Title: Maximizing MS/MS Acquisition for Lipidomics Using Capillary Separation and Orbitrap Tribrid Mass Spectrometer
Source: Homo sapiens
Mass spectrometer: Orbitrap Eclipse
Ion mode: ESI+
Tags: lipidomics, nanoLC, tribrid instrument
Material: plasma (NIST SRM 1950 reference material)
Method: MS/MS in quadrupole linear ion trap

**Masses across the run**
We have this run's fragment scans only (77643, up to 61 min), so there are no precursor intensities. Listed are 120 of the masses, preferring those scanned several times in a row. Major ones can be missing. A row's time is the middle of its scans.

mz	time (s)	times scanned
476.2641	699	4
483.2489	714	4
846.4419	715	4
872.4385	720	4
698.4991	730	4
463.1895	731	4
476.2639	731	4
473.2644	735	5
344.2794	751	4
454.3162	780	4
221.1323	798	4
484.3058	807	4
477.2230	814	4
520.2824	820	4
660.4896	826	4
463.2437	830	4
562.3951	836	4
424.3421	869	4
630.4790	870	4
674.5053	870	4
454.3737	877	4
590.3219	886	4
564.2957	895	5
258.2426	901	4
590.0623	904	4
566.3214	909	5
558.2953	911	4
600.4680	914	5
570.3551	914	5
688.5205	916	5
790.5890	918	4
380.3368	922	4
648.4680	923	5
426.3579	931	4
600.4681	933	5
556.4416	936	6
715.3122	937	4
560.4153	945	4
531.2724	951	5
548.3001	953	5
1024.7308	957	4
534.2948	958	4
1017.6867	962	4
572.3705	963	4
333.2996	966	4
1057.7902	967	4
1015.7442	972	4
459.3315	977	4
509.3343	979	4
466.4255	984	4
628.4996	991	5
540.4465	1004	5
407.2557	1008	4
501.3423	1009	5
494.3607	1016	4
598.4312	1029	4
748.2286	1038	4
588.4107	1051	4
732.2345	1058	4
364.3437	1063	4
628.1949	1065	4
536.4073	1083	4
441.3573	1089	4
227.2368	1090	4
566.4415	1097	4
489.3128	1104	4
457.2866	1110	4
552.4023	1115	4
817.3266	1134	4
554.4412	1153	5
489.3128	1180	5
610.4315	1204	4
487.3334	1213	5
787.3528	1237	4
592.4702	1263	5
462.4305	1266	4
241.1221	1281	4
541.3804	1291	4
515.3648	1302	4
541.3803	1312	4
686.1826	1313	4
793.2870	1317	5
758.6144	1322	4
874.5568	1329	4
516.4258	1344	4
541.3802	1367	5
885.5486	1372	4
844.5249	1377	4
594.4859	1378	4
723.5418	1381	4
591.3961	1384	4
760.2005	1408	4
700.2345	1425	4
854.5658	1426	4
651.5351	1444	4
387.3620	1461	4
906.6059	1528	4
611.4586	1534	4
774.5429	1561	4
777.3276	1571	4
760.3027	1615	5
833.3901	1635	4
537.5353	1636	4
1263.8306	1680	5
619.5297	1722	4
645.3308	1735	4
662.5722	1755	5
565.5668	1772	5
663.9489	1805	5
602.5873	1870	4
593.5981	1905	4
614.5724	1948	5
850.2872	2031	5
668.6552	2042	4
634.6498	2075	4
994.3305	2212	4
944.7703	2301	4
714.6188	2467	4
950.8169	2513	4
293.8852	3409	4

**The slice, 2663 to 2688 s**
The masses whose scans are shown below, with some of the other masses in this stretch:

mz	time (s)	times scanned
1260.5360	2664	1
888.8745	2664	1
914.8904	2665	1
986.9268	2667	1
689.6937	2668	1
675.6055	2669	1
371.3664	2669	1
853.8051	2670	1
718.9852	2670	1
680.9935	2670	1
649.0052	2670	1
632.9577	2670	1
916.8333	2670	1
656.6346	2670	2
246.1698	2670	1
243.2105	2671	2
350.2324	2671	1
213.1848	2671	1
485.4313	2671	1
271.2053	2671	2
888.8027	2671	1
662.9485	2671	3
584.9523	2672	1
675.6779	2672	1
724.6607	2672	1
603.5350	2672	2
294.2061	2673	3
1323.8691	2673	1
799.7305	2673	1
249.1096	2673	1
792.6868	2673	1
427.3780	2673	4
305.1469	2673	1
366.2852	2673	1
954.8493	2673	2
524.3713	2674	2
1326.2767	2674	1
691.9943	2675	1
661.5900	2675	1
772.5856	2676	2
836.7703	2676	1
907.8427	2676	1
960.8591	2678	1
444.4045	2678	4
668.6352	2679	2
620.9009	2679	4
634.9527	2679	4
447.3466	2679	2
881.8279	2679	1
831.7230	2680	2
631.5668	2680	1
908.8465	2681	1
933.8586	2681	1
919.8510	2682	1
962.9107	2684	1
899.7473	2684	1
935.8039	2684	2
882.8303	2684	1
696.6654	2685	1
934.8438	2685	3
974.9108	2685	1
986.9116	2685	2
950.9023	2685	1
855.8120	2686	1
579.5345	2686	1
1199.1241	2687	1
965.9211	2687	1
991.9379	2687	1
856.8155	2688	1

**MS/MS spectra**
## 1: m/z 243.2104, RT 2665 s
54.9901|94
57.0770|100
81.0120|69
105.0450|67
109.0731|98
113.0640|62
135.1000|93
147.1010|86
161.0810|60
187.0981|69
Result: No formula scored well. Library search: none.

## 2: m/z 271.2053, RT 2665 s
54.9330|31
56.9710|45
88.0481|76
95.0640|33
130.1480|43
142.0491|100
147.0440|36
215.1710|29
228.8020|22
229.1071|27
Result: No formula scored well. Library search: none.

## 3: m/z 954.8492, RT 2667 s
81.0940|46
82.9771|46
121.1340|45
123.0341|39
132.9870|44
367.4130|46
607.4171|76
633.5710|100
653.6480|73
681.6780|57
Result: Best ion formula, uncertain: C61H112NO6+. Some main peaks are unassigned, so the spectrum may be mixed.

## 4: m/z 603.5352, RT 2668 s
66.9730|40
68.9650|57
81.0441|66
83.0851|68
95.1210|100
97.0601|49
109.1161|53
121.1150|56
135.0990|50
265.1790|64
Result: Best ion formula, uncertain: C39H71O4+.

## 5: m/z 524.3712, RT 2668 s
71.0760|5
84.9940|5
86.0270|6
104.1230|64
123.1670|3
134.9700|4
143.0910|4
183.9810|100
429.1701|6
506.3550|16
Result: Best ion formula, uncertain: C26H55NO7P+.

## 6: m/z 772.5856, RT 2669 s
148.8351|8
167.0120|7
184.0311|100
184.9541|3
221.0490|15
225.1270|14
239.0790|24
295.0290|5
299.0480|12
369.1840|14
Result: Best ion formula, uncertain: C43H83NO8P+. Likely class: Glycerophospholipids.
Peak formulas, by exact mass: 239.0790 C11H13NO5+• | 225.1270 C16H17O+

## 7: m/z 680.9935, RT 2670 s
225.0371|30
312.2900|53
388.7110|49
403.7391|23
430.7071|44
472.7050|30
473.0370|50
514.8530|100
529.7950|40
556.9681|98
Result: Likely inorganic or metal-containing ion.

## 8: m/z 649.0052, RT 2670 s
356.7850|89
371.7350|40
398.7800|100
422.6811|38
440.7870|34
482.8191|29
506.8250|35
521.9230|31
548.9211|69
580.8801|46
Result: Likely inorganic or metal-containing ion.

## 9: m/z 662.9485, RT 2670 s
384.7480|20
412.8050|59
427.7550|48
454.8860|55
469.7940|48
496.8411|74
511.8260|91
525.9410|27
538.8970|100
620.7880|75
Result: Likely inorganic or metal-containing ion.

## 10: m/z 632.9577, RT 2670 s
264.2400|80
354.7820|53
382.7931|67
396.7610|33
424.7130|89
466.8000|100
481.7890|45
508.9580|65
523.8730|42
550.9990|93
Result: Likely inorganic or metal-containing ion.

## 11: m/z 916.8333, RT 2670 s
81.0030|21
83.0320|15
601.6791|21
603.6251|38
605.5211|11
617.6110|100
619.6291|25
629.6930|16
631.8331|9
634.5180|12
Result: Best ion formula, uncertain: C58H110NO6+.

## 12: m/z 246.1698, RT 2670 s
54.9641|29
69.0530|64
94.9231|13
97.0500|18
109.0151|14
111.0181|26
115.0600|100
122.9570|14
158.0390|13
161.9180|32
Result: Best ion formula, uncertain: C12H24NO4+. Some main peaks are unassigned, so the spectrum may be mixed.

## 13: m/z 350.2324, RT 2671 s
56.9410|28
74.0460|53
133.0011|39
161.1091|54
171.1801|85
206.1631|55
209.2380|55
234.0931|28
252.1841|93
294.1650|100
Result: No formula scored well. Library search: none.

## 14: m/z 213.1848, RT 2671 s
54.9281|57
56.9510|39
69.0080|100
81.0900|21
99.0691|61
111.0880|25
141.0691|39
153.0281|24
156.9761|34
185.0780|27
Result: Best ion formula, uncertain: C13H25O2+. Some main peaks are unassigned, so the spectrum may be mixed.

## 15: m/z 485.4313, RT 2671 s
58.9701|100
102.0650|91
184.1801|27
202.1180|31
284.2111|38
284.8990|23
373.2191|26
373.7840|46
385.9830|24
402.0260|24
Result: Best ion formula, uncertain: C28H57N2O4+. This ion alone may not settle the call. Some main peaks are unassigned, so the spectrum may be mixed.

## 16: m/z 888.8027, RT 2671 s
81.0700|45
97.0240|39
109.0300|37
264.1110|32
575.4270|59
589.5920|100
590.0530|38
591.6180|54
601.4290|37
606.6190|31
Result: Best ion formula, uncertain: C56H106NO6+. Some main peaks are unassigned, so the spectrum may be mixed.

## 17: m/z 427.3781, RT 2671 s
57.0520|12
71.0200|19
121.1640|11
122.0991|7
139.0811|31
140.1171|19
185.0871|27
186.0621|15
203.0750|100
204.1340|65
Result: Ion formula C26H51O4+; adduct and structure open. This scan alone may not settle the call. Some main peaks are unassigned, so the spectrum may be mixed.

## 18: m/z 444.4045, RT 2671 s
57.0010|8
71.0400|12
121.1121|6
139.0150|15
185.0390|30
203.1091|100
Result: Best ion formula, uncertain: C26H54NO4+. This scan alone may not settle the call. Some main peaks are unassigned, so the spectrum may be mixed.

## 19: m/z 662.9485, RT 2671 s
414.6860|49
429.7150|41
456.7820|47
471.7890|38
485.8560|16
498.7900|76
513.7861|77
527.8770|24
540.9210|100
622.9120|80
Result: Likely inorganic or metal-containing ion.

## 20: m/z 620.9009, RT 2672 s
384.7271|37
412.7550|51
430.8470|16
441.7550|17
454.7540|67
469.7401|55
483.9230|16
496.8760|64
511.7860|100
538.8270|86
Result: Likely inorganic or metal-containing ion.

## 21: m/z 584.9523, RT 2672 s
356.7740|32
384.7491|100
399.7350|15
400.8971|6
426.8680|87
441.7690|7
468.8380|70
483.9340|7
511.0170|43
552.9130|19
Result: Likely inorganic or metal-containing ion.

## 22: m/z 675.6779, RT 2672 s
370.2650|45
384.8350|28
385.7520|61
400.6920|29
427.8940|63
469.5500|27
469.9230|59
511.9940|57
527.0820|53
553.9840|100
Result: Likely inorganic or metal-containing ion.

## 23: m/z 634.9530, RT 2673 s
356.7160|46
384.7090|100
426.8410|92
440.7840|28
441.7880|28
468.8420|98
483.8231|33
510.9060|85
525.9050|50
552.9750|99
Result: Likely inorganic or metal-containing ion.

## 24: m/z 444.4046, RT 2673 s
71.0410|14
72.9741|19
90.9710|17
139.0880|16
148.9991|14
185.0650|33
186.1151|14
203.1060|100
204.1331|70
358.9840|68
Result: Best ion formula, uncertain: C26H54NO4+. Some main peaks are unassigned, so the spectrum may be mixed.

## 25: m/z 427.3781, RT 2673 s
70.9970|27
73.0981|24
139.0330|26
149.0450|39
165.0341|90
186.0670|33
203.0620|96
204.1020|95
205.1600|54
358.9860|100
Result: Ion formula C26H51O4+; adduct and structure open. This scan alone may not settle the call. Some main peaks are unassigned, so the spectrum may be mixed.

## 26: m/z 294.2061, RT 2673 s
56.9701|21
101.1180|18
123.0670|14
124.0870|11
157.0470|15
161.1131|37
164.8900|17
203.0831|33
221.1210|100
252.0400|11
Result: Likely formula C17H27NO3 ([M+H]+, ion C17H28NO3+). Some main peaks are unassigned, so the spectrum may be mixed.

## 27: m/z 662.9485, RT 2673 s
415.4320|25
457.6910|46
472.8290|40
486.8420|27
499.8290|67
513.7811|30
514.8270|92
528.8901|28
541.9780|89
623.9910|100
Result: Likely inorganic or metal-containing ion.

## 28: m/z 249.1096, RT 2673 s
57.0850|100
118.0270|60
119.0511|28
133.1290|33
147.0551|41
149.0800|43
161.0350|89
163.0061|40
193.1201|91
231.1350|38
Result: Best ion formula, uncertain: C12H18NaO4+.

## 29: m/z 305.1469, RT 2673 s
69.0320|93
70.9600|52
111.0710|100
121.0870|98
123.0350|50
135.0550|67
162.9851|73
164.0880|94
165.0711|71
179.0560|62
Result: Best ion formula, uncertain: C14H22N2NaO4+. This ion alone may not settle the call.

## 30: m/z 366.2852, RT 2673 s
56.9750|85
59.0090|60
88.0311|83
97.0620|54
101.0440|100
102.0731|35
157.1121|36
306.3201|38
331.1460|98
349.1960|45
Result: No formula scored well. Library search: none.

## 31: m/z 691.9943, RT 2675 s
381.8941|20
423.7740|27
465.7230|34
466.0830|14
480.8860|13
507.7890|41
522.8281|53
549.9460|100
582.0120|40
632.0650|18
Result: Likely inorganic or metal-containing ion.

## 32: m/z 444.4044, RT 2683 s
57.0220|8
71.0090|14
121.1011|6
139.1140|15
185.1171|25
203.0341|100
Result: Ion formula C26H54NO4+; adduct and structure open. This scan alone may not settle the call.

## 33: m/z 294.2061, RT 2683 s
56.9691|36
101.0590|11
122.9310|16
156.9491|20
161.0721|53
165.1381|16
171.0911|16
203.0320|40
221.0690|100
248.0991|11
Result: Best ion formula, uncertain: C17H28NO3+. This scan alone may not settle the call. Some main peaks are unassigned, so the spectrum may be mixed.

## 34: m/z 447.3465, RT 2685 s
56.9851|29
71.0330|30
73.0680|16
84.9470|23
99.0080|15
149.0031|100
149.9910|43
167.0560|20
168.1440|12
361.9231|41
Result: Best ion formula, uncertain: C28H47O4+. Some main peaks are unassigned, so the spectrum may be mixed.

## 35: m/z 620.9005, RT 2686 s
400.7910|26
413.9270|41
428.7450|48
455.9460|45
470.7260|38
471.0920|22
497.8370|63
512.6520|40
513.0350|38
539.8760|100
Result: Likely inorganic or metal-containing ion.

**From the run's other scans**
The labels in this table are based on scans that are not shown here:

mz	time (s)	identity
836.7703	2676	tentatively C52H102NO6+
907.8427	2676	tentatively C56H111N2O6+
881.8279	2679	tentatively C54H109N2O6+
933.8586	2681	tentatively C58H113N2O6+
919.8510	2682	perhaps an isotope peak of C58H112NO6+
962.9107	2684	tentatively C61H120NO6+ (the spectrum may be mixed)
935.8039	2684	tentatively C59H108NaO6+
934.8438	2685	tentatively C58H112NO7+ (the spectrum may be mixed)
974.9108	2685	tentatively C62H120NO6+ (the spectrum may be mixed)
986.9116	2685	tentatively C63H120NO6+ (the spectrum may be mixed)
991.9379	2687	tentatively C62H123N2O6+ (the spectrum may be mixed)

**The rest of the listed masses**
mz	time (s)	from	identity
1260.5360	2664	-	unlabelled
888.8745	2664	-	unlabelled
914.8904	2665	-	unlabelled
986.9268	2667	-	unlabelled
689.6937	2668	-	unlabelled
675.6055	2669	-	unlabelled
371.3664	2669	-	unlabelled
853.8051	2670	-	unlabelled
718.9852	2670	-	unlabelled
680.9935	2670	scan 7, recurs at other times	probably an inorganic or metal-containing ion (perhaps background, or a peak's tail)
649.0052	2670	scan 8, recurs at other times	probably an inorganic or metal-containing ion (perhaps background, or a peak's tail)
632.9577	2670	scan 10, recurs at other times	probably an inorganic or metal-containing ion (perhaps background, or a peak's tail)
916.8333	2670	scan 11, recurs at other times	tentatively C58H110NO6+ (perhaps background, or a peak's tail)
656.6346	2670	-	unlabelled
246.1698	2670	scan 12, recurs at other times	tentatively C12H24NO4+ (the spectrum may be mixed) (perhaps background, or a peak's tail)
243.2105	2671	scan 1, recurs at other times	unlabelled (perhaps background, or a peak's tail)
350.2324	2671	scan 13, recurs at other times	unlabelled (perhaps background, or a peak's tail)
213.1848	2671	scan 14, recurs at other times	tentatively C13H25O2+ (the spectrum may be mixed) (perhaps background, or a peak's tail)
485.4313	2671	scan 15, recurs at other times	tentatively C28H57N2O4+ (the spectrum may be mixed) (perhaps background, or a peak's tail)
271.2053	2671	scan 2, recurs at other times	unlabelled (perhaps background, or a peak's tail)
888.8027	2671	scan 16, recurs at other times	tentatively C56H106NO6+ (the spectrum may be mixed) (perhaps background, or a peak's tail)
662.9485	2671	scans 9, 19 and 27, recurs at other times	probably an inorganic or metal-containing ion (perhaps background, or a peak's tail)
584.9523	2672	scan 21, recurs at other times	probably an inorganic or metal-containing ion (perhaps background, or a peak's tail)
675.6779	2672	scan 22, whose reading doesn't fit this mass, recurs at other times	unlabelled (perhaps background, or a peak's tail)
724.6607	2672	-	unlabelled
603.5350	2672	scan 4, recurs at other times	tentatively C39H71O4+ (perhaps background, or a peak's tail)
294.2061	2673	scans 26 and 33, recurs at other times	probably C17H27NO3 [M+H]+ (the spectrum may be mixed) (perhaps background, or a peak's tail)
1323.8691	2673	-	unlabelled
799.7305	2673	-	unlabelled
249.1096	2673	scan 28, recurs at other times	tentatively C12H18NaO4+ (perhaps background, or a peak's tail)
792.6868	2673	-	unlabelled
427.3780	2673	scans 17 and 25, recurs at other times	probably C26H51O4+ (the spectrum may be mixed) (perhaps background, or a peak's tail)
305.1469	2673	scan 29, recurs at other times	tentatively C14H22N2NaO4+ (perhaps background, or a peak's tail)
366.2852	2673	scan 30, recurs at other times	unlabelled (perhaps background, or a peak's tail)
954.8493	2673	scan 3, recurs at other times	tentatively C61H112NO6+ (the spectrum may be mixed) (perhaps background, or a peak's tail)
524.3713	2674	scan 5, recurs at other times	tentatively C26H55NO7P+ (perhaps background, or a peak's tail)
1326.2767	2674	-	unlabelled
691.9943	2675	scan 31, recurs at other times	probably an inorganic or metal-containing ion (perhaps background, or a peak's tail)
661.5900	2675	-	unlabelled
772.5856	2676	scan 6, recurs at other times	tentatively C43H83NO8P+ (perhaps background, or a peak's tail)
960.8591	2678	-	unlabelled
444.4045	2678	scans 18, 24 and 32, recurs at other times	tentatively C26H54NO4+ (the spectrum may be mixed) (perhaps background, or a peak's tail)
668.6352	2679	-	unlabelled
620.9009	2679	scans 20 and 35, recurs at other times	probably an inorganic or metal-containing ion (perhaps background, or a peak's tail)
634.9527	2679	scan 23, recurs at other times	probably an inorganic or metal-containing ion (perhaps background, or a peak's tail)
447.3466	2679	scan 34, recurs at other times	tentatively C28H47O4+ (the spectrum may be mixed) (perhaps background, or a peak's tail)
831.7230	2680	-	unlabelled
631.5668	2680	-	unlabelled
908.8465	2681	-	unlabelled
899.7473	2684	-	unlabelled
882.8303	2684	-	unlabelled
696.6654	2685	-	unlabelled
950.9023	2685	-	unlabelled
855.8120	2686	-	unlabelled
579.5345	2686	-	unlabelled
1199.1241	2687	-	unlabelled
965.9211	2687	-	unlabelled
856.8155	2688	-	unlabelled